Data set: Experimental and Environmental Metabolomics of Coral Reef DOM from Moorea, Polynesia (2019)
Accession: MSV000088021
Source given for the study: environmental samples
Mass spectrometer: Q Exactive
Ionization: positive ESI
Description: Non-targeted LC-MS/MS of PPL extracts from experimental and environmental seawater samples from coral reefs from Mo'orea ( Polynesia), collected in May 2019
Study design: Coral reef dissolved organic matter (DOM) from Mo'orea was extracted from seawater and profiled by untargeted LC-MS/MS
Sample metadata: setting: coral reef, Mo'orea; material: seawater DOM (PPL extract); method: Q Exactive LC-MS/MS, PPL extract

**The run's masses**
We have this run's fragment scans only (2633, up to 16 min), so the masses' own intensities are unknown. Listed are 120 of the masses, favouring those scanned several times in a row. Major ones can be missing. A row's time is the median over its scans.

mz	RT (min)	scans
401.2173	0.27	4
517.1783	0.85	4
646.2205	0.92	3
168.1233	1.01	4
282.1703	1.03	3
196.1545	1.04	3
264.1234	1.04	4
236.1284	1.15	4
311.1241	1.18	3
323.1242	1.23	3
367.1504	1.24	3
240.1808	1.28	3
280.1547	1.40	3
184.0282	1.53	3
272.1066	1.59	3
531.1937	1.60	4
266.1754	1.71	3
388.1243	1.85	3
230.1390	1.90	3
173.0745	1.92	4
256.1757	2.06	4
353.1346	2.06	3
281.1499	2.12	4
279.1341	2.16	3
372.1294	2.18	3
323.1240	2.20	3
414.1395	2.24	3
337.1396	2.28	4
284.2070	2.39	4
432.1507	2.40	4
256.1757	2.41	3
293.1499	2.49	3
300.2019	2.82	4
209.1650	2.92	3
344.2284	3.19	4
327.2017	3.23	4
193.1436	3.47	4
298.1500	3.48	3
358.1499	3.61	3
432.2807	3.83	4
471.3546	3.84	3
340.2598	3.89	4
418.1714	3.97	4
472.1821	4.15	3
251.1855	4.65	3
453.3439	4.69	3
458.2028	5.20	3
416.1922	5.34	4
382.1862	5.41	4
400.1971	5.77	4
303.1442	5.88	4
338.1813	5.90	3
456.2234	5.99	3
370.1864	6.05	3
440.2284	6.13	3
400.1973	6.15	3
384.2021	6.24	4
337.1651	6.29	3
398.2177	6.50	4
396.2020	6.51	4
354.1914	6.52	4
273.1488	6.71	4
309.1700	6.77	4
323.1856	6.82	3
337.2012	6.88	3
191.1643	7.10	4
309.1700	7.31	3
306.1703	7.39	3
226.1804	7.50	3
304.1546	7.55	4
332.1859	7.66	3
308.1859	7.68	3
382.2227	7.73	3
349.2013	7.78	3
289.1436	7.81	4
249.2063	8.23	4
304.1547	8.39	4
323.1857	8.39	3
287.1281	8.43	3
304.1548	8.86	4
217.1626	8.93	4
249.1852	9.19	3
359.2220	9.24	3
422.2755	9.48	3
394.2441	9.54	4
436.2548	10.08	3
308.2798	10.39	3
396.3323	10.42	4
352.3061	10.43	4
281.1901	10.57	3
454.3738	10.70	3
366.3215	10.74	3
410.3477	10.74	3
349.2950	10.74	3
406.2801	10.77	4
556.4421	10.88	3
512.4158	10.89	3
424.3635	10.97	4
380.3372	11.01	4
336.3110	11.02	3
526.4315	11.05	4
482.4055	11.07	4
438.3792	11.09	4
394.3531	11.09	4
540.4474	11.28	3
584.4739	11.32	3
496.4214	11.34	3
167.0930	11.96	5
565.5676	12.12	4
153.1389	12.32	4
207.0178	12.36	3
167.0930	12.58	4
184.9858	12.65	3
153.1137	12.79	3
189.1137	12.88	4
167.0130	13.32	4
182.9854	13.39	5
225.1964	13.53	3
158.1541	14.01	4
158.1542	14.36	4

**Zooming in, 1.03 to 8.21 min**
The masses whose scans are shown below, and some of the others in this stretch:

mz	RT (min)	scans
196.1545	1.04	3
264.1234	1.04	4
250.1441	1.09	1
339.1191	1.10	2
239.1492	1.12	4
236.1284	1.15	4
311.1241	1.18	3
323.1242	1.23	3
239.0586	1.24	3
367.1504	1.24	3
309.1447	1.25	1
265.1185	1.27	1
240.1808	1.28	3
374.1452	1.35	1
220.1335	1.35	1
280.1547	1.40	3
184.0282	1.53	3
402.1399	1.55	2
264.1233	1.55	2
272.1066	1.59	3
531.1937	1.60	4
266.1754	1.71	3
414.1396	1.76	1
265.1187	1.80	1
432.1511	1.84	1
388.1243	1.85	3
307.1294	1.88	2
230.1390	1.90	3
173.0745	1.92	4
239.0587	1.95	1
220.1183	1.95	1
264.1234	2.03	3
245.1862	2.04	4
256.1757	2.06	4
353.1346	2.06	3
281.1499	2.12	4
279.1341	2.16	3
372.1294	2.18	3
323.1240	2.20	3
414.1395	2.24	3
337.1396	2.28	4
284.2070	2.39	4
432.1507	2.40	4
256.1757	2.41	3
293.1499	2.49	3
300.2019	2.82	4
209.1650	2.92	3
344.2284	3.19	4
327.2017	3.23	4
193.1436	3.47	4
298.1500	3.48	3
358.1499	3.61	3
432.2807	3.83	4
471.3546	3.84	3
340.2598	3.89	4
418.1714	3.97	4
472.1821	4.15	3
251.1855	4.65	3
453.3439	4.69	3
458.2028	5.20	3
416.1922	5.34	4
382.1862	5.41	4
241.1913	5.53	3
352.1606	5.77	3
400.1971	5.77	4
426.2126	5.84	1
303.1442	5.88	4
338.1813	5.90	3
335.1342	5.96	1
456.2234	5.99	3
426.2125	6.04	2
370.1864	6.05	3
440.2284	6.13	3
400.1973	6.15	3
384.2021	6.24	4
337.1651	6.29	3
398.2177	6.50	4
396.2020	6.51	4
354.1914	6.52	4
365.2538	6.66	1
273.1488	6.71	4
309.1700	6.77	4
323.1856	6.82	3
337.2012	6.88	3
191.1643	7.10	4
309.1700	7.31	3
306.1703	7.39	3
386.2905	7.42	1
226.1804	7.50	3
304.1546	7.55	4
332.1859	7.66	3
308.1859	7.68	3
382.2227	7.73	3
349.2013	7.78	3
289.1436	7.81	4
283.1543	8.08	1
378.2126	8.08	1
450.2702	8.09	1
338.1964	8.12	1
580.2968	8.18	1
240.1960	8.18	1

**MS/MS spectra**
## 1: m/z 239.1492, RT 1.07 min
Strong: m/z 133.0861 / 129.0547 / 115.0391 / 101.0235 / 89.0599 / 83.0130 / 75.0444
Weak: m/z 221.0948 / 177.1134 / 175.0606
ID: C10H23O6+; most likely C10H22O6 as [M+H]+. No structure assigned. Estimated probability 0.96.
Assigned peaks:
133.0861: C6H13O3+ (loss of C4H10O3)
129.0547: C6H9O3+
115.0391: C5H7O3+
101.0235: C4H5O3+
89.0599: C4H9O2+ (loss of C6H14O4)
83.0130: C4H3O2+
75.0444: C3H7O2+ (loss of C7H16O4)

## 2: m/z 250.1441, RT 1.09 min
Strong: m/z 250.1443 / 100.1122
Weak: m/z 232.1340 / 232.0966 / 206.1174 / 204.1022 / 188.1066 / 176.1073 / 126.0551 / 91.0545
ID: Ion formula C14H20NO3+; adduct and structure open. Estimated probability 1.00.
Assigned peaks:
250.1443: precursor
232.1340: C14H18NO2+ (loss of H2O)
206.1174: C12H16NO2+ (loss of C2H4O)
204.1022: C12H14NO2+ (loss of C2H6O)
188.1066: C12H14NO+ (loss of C2H6O2)
176.1073: C11H14NO+ (loss of C3H6O2)
126.0551: C6H8NO2+ (loss of C8H12O)
100.1122: C6H14N+ (loss of C8H6O3)
91.0545: C7H7+ (loss of C7H13NO3)

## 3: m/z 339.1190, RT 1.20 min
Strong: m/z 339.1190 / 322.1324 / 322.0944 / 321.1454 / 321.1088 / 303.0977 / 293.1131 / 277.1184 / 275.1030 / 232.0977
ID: Ion formula C15H19N2O7+; adduct and structure open. Estimated probability 0.97.
Assigned peaks:
339.1190: precursor
321.1088: C15H17N2O6+ (loss of H2O)
303.0977: C15H15N2O5+ (loss of 2 H2O)
293.1131: C14H17N2O5+ (loss of CH2O2)
277.1184: C14H17N2O4+ (loss of CH2O3)
275.1030: C14H15N2O4+ (loss of CH2O2 + H2O)
232.0977: C13H14NO3+ (loss of C2H5NO4)

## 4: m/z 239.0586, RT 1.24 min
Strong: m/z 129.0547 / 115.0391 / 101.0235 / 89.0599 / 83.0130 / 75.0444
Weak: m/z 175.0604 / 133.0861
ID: Best ion formula, uncertain: C8H15O6S+. Estimated probability 0.69.
Assigned peaks:
175.0604: C7H11O5+ (loss of CH4OS)
133.0861: C6H13O3+ (loss of C2H2O3S)
129.0547: C6H9O3+ (loss of C2H6O3S)
115.0391: C5H7O3+ (loss of C3H8O3S)
101.0235: C4H5O3+ (loss of C4H10O3S)
89.0599: C4H9O2+ (loss of C4H6O4S)
83.0130: C4H3O2+
75.0444: C3H7O2+ (loss of C5H8O4S)

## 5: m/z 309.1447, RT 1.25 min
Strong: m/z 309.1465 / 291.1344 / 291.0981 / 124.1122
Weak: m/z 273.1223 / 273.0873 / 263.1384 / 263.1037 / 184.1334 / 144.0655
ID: Ion formula C15H21N2O5+; adduct and structure open. Estimated probability 0.99.
Assigned peaks:
309.1465: precursor
291.1344: C15H19N2O4+ (loss of H2O)
263.1384: C14H19N2O3+ (loss of CH2O2)
263.1037: C13H15N2O4+ (loss of C2H6O)
184.1334: C10H18NO2+ (loss of C5H3NO3)
144.0655: C6H10NO3+ (loss of C9H11NO2)
124.1122: C8H14N+ (loss of C7H7NO5)

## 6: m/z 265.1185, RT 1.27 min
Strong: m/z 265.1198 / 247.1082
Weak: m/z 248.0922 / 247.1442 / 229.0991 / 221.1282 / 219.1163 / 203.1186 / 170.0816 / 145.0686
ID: Ion formula C13H17N2O4+; adduct and structure open. Estimated probability 1.00.
Assigned peaks:
265.1198: precursor
248.0922: C13H14NO4+ (loss of NH3)
247.1082: C13H15N2O3+ (loss of H2O)
221.1282: C12H17N2O2+ (loss of CO2)
203.1186: C12H15N2O+ (loss of CH2O3)
170.0816: C8H12NO3+ (loss of C5H5NO)

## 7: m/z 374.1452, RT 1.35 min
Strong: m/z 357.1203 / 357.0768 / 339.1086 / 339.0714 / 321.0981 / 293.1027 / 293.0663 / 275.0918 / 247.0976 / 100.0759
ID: Ion formula C16H24NO9+; adduct and structure open. Estimated probability 1.00.
Assigned peaks:
339.1086: C16H19O8+ (loss of H2O + NH3)
321.0981: C16H17O7+ (loss of 2 H2O + NH3)
293.1027: C15H17O6+
293.0663: C14H13O7+
275.0918: C15H15O5+
247.0976: C14H15O4+

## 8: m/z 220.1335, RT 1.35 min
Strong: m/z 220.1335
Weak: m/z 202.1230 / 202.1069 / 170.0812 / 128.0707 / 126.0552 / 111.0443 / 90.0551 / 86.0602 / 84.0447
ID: Ion formula C13H18NO2+; adduct and structure open. Estimated probability 0.93.
Assigned peaks:
220.1335: precursor
202.1230: C13H16NO+ (loss of H2O)
128.0707: C6H10NO2+ (loss of C7H8)
126.0552: C6H8NO2+ (loss of C7H10)
111.0443: C6H7O2+ (loss of C7H11N)
90.0551: C3H8NO2+ (loss of C10H10)
86.0602: C4H8NO+ (loss of C9H10O)
84.0447: C4H6NO+ (loss of C9H12O)

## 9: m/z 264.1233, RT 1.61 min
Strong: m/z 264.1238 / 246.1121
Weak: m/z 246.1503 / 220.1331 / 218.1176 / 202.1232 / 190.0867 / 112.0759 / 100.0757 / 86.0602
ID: Ion formula C14H18NO4+; adduct and structure open. Estimated probability 1.00.
Assigned peaks:
264.1238: precursor
246.1121: C14H16NO3+ (loss of H2O)
220.1331: C13H18NO2+ (loss of CO2)
218.1176: C13H16NO2+ (loss of CH2O2)
202.1232: C13H16NO+ (loss of CH2O3)
190.0867: C11H12NO2+ (loss of C3H6O2)
112.0759: C6H10NO+ (loss of C8H8O3)
100.0757: C5H10NO+ (loss of C9H8O3)
86.0602: C4H8NO+ (loss of C10H10O3)

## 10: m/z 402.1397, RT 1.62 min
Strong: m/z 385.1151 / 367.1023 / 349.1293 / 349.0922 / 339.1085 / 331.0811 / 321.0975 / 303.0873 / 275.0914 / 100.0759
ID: Ion formula C17H24NO10+; adduct and structure open. Estimated probability 1.00.
Assigned peaks:
367.1023: C17H19O9+ (loss of H2O + NH3)
349.0922: C17H17O8+ (loss of 2 H2O + NH3)
339.1085: C16H19O8+ (loss of CH5NO2)
331.0811: C17H15O7+
321.0975: C16H17O7+
303.0873: C16H15O6+
275.0914: C15H15O5+

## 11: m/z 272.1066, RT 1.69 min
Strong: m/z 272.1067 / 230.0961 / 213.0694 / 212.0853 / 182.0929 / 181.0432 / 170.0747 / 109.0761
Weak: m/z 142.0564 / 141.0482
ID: C11H18N3O3S+; most likely C11H17N3O3S as [M+H]+. No structure assigned. Estimated probability 0.98. Likely class: Carboxylic acids and derivatives.
Chance of each structure for C11H17N3O3S [M+H]+:
COC(=O)C(Cc1c(SC)ncn1C)NC(C)=O (in silico) 0.11
not listed 0.89
Assigned peaks:
272.1067: precursor
230.0961: C9H16N3O2S+ (loss of C2H2O)
213.0694: C9H13N2O2S+ (loss of C2H5NO)
212.0853: C9H14N3OS+ (loss of C2H4O2)
182.0929: C8H12N3O2+ (loss of C3H6OS)
181.0432: C8H9N2OS+ (loss of C3H9NO2)
170.0747: C7H12N3S+ (loss of C4H6O3)
141.0482: C6H9N2S+ (loss of C5H9NO3)
109.0761: C6H9N2+ (loss of C5H9NO3S)

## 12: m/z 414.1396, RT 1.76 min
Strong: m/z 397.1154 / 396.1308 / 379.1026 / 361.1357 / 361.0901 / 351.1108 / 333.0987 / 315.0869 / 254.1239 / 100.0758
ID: Ion formula C18H24NO10+; adduct and structure open. Estimated probability 0.96.
Assigned peaks:
379.1026: C18H19O9+ (loss of H2O + NH3)
315.0869: C17H15O6+

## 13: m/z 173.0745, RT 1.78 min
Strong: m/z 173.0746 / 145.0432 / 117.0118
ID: Ion formula C7H13N2OS+; adduct and structure open. Estimated probability 1.00.
Assigned peaks:
173.0746: precursor
145.0432: C5H9N2OS+ (loss of C2H4)
117.0118: C3H5N2OS+ (loss of C4H8)

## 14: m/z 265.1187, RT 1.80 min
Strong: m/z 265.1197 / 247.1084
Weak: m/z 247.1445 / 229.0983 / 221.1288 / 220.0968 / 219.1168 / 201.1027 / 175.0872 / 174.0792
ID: Ion formula C13H17N2O4+; adduct and structure open. Estimated probability 1.00.
Assigned peaks:
265.1197: precursor
247.1084: C13H15N2O3+ (loss of H2O)
229.0983: C13H13N2O2+ (loss of 2 H2O)
221.1288: C12H17N2O2+ (loss of CO2)
220.0968: C12H14NO3+ (loss of CH3NO)
201.1027: C12H13N2O+ (loss of CH2O2 + H2O)
175.0872: C10H11N2O+ (loss of C3H6O3)

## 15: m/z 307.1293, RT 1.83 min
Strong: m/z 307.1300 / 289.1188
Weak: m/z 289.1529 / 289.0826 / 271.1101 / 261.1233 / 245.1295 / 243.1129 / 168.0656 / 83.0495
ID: Ion formula C15H19N2O5+; adduct and structure open. Estimated probability 1.00.
Assigned peaks:
307.1300: precursor
289.1188: C15H17N2O4+ (loss of H2O)
261.1233: C14H17N2O3+ (loss of CH2O2)
245.1295: C14H17N2O2+ (loss of CH2O3)
243.1129: C14H15N2O2+ (loss of CH2O2 + H2O)
168.0656: C8H10NO3+ (loss of C7H9NO2)
83.0495: C5H7O+

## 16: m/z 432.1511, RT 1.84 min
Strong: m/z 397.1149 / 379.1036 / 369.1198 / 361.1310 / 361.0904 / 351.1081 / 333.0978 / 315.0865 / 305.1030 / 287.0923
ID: Ion formula C18H26NO11+; adduct and structure open. Estimated probability 0.99.
Assigned peaks:
379.1036: C18H19O9+ (loss of 2 H2O + NH3)
351.1081: C17H19O8+
333.0978: C17H17O7+
315.0865: C17H15O6+
305.1030: C16H17O6+
287.0923: C16H15O5+

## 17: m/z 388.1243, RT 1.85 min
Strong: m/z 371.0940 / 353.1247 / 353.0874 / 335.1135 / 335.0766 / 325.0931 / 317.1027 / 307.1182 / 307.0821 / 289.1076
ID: C16H22NO10+; most likely C16H18O10 as [M+NH4]+. No structure assigned. Estimated probability 0.94.
Assigned peaks:
353.0874: C16H17O9+ (loss of H2O + NH3)
335.0766: C16H15O8+ (loss of 2 H2O + NH3)
325.0931: C15H17O8+ (loss of CH5NO2)
307.0821: C15H15O7+

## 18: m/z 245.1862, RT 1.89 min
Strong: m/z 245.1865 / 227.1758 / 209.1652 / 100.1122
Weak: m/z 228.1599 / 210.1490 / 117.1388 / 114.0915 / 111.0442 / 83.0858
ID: C12H25N2O3+; most likely C12H24N2O3 as [M+H]+. No structure assigned. Estimated probability 0.98.
Chance of each structure for C12H24N2O3 [M+H]+:
6-(6-aminohexylamino)-6-oxohexanoic acid, NCCCCCCNC(=O)CCCCC(=O)O (in silico) 0.22
not listed 0.78
Assigned peaks:
245.1865: precursor
228.1599: C12H22NO3+ (loss of NH3)
227.1758: C12H23N2O2+ (loss of H2O)
210.1490: C12H20NO2+ (loss of H2O + NH3)
209.1652: C12H21N2O+ (loss of 2 H2O)
117.1388: C6H17N2+ (loss of C6H8O3)
114.0915: C6H12NO+ (loss of C6H13NO2)
100.1122: C6H14N+ (loss of C6H11NO3)
83.0858: C6H11+ (loss of C6H14N2O3)

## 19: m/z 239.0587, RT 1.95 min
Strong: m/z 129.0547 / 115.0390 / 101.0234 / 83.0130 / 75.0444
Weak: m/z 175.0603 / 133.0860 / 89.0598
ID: Best ion formula, uncertain: C8H15O6S+. Estimated probability 0.69.
Assigned peaks:
175.0603: C7H11O5+ (loss of CH4OS)
129.0547: C6H9O3+ (loss of C2H6O3S)
115.0390: C5H7O3+ (loss of C3H8O3S)
101.0234: C4H5O3+ (loss of C4H10O3S)
89.0598: C4H9O2+ (loss of C4H6O4S)
83.0130: C4H3O2+
75.0444: C3H7O2+ (loss of C5H8O4S)

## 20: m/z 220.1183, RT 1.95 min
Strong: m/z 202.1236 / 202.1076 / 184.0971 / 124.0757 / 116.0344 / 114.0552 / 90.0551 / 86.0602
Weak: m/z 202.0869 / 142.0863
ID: Level 3: C9H17NO5 | [M+H]+ | pantothenic acid or isomer | CC(C)(CO)C(O)C(=O)NCCC(=O)O. Compound class: Organic oxygen compounds > Organooxygen compounds.
Assigned peaks:
202.1076: C9H16NO4+ (loss of H2O)
184.0971: C9H14NO3+ (loss of 2 H2O)
142.0863: C7H12NO2+ (loss of C2H6O3)
124.0757: C7H10NO+
116.0344: C4H6NO3+ (loss of C5H12O2)
90.0551: C3H8NO2+ (loss of C6H10O3)

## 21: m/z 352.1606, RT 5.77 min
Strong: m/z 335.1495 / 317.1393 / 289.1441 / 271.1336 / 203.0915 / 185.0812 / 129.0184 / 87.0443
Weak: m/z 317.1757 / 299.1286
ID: C14H26NO9+; most likely C14H22O9 as [M+NH4]+. No structure assigned. Estimated probability 0.80.
Assigned peaks:
203.0915: C9H15O5+ (loss of C5H11NO4)
185.0812: C9H13O4+ (loss of C5H13NO5)
129.0184: C5H5O4+
87.0443: C4H7O2+

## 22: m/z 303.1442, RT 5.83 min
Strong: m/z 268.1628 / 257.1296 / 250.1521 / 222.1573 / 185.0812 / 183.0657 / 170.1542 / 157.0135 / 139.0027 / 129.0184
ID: C14H23O7+; most likely C14H22O7 as [M+H]+. No structure assigned. Estimated probability 0.71. Likely class: Carboxylic acids and derivatives.
Assigned peaks:
185.0812: C9H13O4+ (loss of C5H10O3)
183.0657: C9H11O4+ (loss of C5H12O3)
157.0135: C6H5O5+ (loss of C8H18O2)
129.0184: C5H5O4+ (loss of C9H18O3)

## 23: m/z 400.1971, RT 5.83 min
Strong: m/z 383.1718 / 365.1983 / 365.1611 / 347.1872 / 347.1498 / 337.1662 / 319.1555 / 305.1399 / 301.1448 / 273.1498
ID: C19H30NO8+; most likely C19H26O8 as [M+NH4]+. No structure assigned.

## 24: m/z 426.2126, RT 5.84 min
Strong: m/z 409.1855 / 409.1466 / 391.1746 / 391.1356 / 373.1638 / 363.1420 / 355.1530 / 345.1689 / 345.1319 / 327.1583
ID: C21H32NO8+; most likely C21H28O8 as [M+NH4]+. No structure assigned.

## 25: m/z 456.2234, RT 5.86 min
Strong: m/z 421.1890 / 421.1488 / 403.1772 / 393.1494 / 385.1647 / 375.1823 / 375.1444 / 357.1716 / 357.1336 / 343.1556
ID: C22H34NO9+; most likely C22H30O9 as [M+NH4]+. No structure assigned.

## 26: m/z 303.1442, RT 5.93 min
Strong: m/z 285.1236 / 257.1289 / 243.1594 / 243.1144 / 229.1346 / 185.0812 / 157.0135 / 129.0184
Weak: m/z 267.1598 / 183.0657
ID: C14H23O7+; most likely C14H22O7 as [M+H]+. No structure assigned. Some main peaks are unassigned, so the spectrum may be mixed.

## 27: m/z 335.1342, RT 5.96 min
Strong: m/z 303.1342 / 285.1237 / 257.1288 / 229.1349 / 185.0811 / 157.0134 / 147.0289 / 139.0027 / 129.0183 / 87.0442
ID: C14H23O9+; most likely C14H22O9 as [M+H]+. No structure assigned. Some main peaks are unassigned, so the spectrum may be mixed.

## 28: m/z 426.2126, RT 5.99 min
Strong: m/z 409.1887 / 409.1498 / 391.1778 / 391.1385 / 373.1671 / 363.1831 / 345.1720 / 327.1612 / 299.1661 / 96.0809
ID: Ion formula C21H32NO8+; adduct and structure open. A better scan would help confirm this.

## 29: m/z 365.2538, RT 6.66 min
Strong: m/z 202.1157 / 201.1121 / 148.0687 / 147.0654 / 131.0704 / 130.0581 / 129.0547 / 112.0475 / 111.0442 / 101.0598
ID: Small ions: 147.0654 C6H11O4+, 131.0704 C6H11O3+, 129.0547 C6H9O3+, 111.0442 C6H7O2+, 101.0598 C5H9O2+.

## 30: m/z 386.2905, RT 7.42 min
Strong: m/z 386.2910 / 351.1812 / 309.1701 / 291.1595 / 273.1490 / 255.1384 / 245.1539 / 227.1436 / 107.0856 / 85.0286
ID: Best ion formula, uncertain: C21H40NO5+. Estimated probability 0.66.
Assigned peaks:
386.2910: precursor
107.0856: C8H11+
85.0286: C4H5O2+

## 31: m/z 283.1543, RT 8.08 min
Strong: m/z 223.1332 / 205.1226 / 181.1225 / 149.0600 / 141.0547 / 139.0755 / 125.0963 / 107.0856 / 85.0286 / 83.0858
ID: Ion formula C15H23O5+; adduct and structure open. Estimated probability 1.00.
Assigned peaks:
223.1332: C13H19O3+ (loss of C2H4O2)
205.1226: C13H17O2+ (loss of C2H6O3)
181.1225: C11H17O2+ (loss of C4H6O3)
149.0600: C9H9O2+ (loss of C6H14O3)
141.0547: C7H9O3+ (loss of C8H14O2)
139.0755: C8H11O2+ (loss of C7H12O3)
125.0963: C8H13O+ (loss of C7H10O4)
107.0856: C8H11+ (loss of C7H12O5)
85.0286: C4H5O2+ (loss of C11H18O3)
83.0858: C6H11+

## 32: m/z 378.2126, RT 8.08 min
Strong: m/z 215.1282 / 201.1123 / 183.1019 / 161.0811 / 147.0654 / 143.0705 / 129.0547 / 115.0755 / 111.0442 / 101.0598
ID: C17H32NO8+; most likely C17H28O8 as [M+NH4]+. No structure assigned. Estimated probability 1.00. Likely class: Carboxylic acids and derivatives.
Chance of each structure for C17H28O8 [M+NH4]+:
COC(=O)CCCCC(=O)OCCCCOC(=O)CCCCC(=O)O (in silico) 0.07
O=C(O)CCCCCC(=O)OCCCCOC(=O)CCCCC(=O)O (in silico) 0.04
not listed 0.89
Assigned peaks:
215.1282: C11H19O4+ (loss of C6H13NO4)
201.1123: C10H17O4+ (loss of C7H15NO4)
183.1019: C10H15O3+ (loss of C7H17NO5)
161.0811: C7H13O4+
147.0654: C6H11O4+
143.0705: C7H11O3+
129.0547: C6H9O3+
115.0755: C6H11O2+
111.0442: C6H7O2+
101.0598: C5H9O2+

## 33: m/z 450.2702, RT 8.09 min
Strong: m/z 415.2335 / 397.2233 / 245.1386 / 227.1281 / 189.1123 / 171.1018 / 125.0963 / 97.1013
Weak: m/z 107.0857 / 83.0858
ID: Best ion formula, uncertain: C21H40NO9+.
Assigned peaks:
415.2335: C21H35O8+ (loss of H2O + NH3)
397.2233: C21H33O7+ (loss of 2 H2O + NH3)
245.1386: C12H21O5+
227.1281: C12H19O4+
189.1123: C9H17O4+
171.1018: C9H15O3+
125.0963: C8H13O+
107.0857: C8H11+
97.1013: C7H13+
83.0858: C6H11+

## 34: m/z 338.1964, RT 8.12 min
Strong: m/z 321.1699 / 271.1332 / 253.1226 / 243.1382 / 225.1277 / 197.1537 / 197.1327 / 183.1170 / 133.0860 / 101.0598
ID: C18H28NO5+; most likely C18H24O5 as [M+NH4]+. No structure assigned. Estimated probability 0.97.
Assigned peaks:
321.1699: C18H25O5+ (loss of NH3)
271.1332: C17H19O3+
253.1226: C17H17O2+
243.1382: C16H19O2+
225.1277: C16H17O+
197.1537: C12H21O2+ (loss of C6H7NO3)
197.1327: C15H17+
183.1170: C14H15+
101.0598: C5H9O2+

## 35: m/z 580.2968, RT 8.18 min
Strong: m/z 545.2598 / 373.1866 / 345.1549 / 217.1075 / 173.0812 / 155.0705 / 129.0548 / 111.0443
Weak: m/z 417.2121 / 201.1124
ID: C26H46NO13+; most likely C26H42O13 as [M+NH4]+. No structure assigned. Estimated probability 0.97. Likely class: Carboxylic acids and derivatives.
Assigned peaks:
545.2598: C26H41O12+ (loss of H2O + NH3)
417.2121: C20H33O9+ (loss of C6H13NO4)
373.1866: C18H29O8+
345.1549: C16H25O8+
217.1075: C10H17O5+
201.1124: C10H17O4+
173.0812: C8H13O4+
155.0705: C8H11O3+
129.0548: C6H9O3+
111.0443: C6H7O2+

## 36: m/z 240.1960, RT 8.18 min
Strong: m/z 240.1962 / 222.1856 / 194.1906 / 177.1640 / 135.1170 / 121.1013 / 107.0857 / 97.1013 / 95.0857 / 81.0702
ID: Ion formula C14H26NO2+; adduct and structure open. Estimated probability 1.00.
Chance of each structure:
14-amino-14-oxotetradecanoic acid, NC(=O)CCCCCCCCCCCCC(=O)O as [M+H-H2O]+ (in silico) 0.11
azacyclopentadecane-2,15-dione, O=C1CCCCCCCCCCCCC(=O)N1 as [M+H]+ 0.09
13-cyanotridecanoic acid, N#CCCCCCCCCCCCCC(=O)O as [M+H]+ 0.05
not listed 0.75
Assigned peaks:
240.1962: precursor
222.1856: C14H24NO+ (loss of H2O)
194.1906: C13H24N+ (loss of CH2O2)
177.1640: C13H21+ (loss of CH5NO2)
135.1170: C10H15+ (loss of C4H11NO2)
121.1013: C9H13+ (loss of C5H13NO2)
107.0857: C8H11+ (loss of C6H15NO2)
97.1013: C7H13+ (loss of C7H13NO2)
95.0857: C7H11+ (loss of C7H15NO2)
81.0702: C6H9+ (loss of C8H17NO2)

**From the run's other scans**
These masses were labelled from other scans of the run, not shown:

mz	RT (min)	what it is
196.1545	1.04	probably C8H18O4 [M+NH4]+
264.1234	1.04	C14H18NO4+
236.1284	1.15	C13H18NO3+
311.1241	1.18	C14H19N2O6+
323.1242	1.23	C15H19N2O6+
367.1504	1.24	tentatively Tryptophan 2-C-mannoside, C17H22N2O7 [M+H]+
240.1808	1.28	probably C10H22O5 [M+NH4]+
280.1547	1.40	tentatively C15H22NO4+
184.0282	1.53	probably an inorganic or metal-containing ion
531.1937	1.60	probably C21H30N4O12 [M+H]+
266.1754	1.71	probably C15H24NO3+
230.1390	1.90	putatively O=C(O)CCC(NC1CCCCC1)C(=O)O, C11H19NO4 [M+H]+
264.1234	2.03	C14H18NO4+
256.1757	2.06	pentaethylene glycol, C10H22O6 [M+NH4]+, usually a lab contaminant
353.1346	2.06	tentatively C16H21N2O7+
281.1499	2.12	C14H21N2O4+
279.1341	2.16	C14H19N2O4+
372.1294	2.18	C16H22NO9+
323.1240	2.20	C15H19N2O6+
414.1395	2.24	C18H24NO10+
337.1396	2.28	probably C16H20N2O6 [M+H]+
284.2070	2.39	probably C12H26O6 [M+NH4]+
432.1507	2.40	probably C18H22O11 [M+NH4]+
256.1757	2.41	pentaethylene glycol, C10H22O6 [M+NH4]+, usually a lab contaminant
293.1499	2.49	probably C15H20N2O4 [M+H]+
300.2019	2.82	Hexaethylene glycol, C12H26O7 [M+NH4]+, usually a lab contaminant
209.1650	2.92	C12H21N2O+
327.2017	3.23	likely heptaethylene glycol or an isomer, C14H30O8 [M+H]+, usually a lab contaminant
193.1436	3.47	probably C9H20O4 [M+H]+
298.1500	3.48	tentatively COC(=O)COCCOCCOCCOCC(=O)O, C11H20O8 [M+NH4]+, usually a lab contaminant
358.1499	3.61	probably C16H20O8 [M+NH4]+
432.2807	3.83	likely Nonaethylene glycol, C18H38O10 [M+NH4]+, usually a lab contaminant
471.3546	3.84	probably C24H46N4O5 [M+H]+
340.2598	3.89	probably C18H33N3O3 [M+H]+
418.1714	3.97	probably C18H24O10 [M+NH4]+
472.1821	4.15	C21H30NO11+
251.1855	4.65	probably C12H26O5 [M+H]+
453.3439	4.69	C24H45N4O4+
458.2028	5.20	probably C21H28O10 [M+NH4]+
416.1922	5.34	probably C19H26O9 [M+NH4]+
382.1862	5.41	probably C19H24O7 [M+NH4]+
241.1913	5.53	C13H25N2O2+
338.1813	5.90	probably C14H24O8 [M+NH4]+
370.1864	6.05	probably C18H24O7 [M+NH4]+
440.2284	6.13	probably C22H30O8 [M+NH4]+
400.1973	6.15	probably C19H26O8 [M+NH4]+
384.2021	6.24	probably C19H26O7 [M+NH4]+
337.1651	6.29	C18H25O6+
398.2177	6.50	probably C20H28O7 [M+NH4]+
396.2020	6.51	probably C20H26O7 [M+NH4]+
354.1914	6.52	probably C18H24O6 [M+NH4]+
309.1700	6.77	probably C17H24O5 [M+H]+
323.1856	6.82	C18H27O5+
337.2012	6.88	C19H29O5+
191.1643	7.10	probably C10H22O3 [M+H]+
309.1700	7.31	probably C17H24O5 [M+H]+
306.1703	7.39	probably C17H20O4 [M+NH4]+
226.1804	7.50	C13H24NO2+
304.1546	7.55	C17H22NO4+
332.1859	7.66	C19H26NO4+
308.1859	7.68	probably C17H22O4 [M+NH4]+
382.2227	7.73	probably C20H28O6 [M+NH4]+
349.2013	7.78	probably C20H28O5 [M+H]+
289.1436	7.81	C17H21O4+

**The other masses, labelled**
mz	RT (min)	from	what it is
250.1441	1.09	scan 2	C14H20NO3+
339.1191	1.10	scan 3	C15H19N2O7+
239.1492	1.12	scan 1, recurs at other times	probably C10H22O6 [M+H]+ (perhaps background, or a peak's tail)
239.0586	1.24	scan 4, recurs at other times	tentatively C8H15O6S+ (perhaps background, or a peak's tail)
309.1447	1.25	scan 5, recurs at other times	C15H21N2O5+ (perhaps background, or a peak's tail)
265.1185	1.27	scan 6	C13H17N2O4+
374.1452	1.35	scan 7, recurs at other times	C16H24NO9+ (perhaps background, or a peak's tail)
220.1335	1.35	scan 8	C13H18NO2+
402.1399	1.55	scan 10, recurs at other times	C17H24NO10+ (perhaps background, or a peak's tail)
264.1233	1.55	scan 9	C14H18NO4+
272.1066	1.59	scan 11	probably C11H17N3O3S [M+H]+
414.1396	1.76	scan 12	C18H24NO10+
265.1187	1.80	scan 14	C13H17N2O4+
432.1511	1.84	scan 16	C18H26NO11+
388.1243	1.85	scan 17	probably C16H18O10 [M+NH4]+
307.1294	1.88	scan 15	C15H19N2O5+
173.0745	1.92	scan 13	C7H13N2OS+
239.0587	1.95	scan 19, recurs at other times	tentatively C8H15O6S+ (perhaps background, or a peak's tail)
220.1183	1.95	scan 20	tentatively pantothenic acid or an isomer, C9H17NO5 [M+H]+
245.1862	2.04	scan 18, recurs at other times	probably C12H24N2O3 [M+H]+ (perhaps background, or a peak's tail)
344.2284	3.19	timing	probably [M+NH4]+ of the molecule that gives 327.2017 (likely heptaethylene glycol or an isomer), usually a lab contaminant
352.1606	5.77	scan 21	probably C14H22O9 [M+NH4]+
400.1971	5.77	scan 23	probably C19H26O8 [M+NH4]+
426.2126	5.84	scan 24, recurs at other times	probably C21H28O8 [M+NH4]+ (perhaps background, or a peak's tail)
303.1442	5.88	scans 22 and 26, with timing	probably [M+H-H2O]+ of the molecule that gives 338.1813 (C14H24O8)
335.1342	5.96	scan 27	probably C14H22O9 [M+H]+ (the spectrum may be mixed)
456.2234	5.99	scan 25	probably C22H30O9 [M+NH4]+
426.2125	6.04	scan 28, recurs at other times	probably C21H32NO8+ (perhaps background, or a peak's tail)
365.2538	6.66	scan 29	unknown
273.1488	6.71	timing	probably [M+H-2H2O]+ of the molecule that gives 309.1700 (C17H24O5)
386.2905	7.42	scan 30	tentatively C21H40NO5+
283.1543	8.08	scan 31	C15H23O5+
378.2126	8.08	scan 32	probably C17H28O8 [M+NH4]+
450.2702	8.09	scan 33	tentatively C21H40NO9+
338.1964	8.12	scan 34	probably C18H24O5 [M+NH4]+
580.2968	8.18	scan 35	probably C26H42O13 [M+NH4]+
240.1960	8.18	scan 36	C14H26NO2+

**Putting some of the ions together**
- At 3.23 min, 2 masses probably come from one molecule, likely heptaethylene glycol or an isomer (C14H30O8), usually a lab contaminant: 327.2017 [M+H]+ and 344.2284 [M+NH4]+.
- At 5.90 min, 2 masses probably come from one molecule, C14H24O8: 338.1813 [M+NH4]+ and 303.1442 [M+H-H2O]+.
- At 6.77 min, 2 masses probably come from one molecule, C17H24O5: 309.1700 [M+H]+ and 273.1488 [M+H-2H2O]+.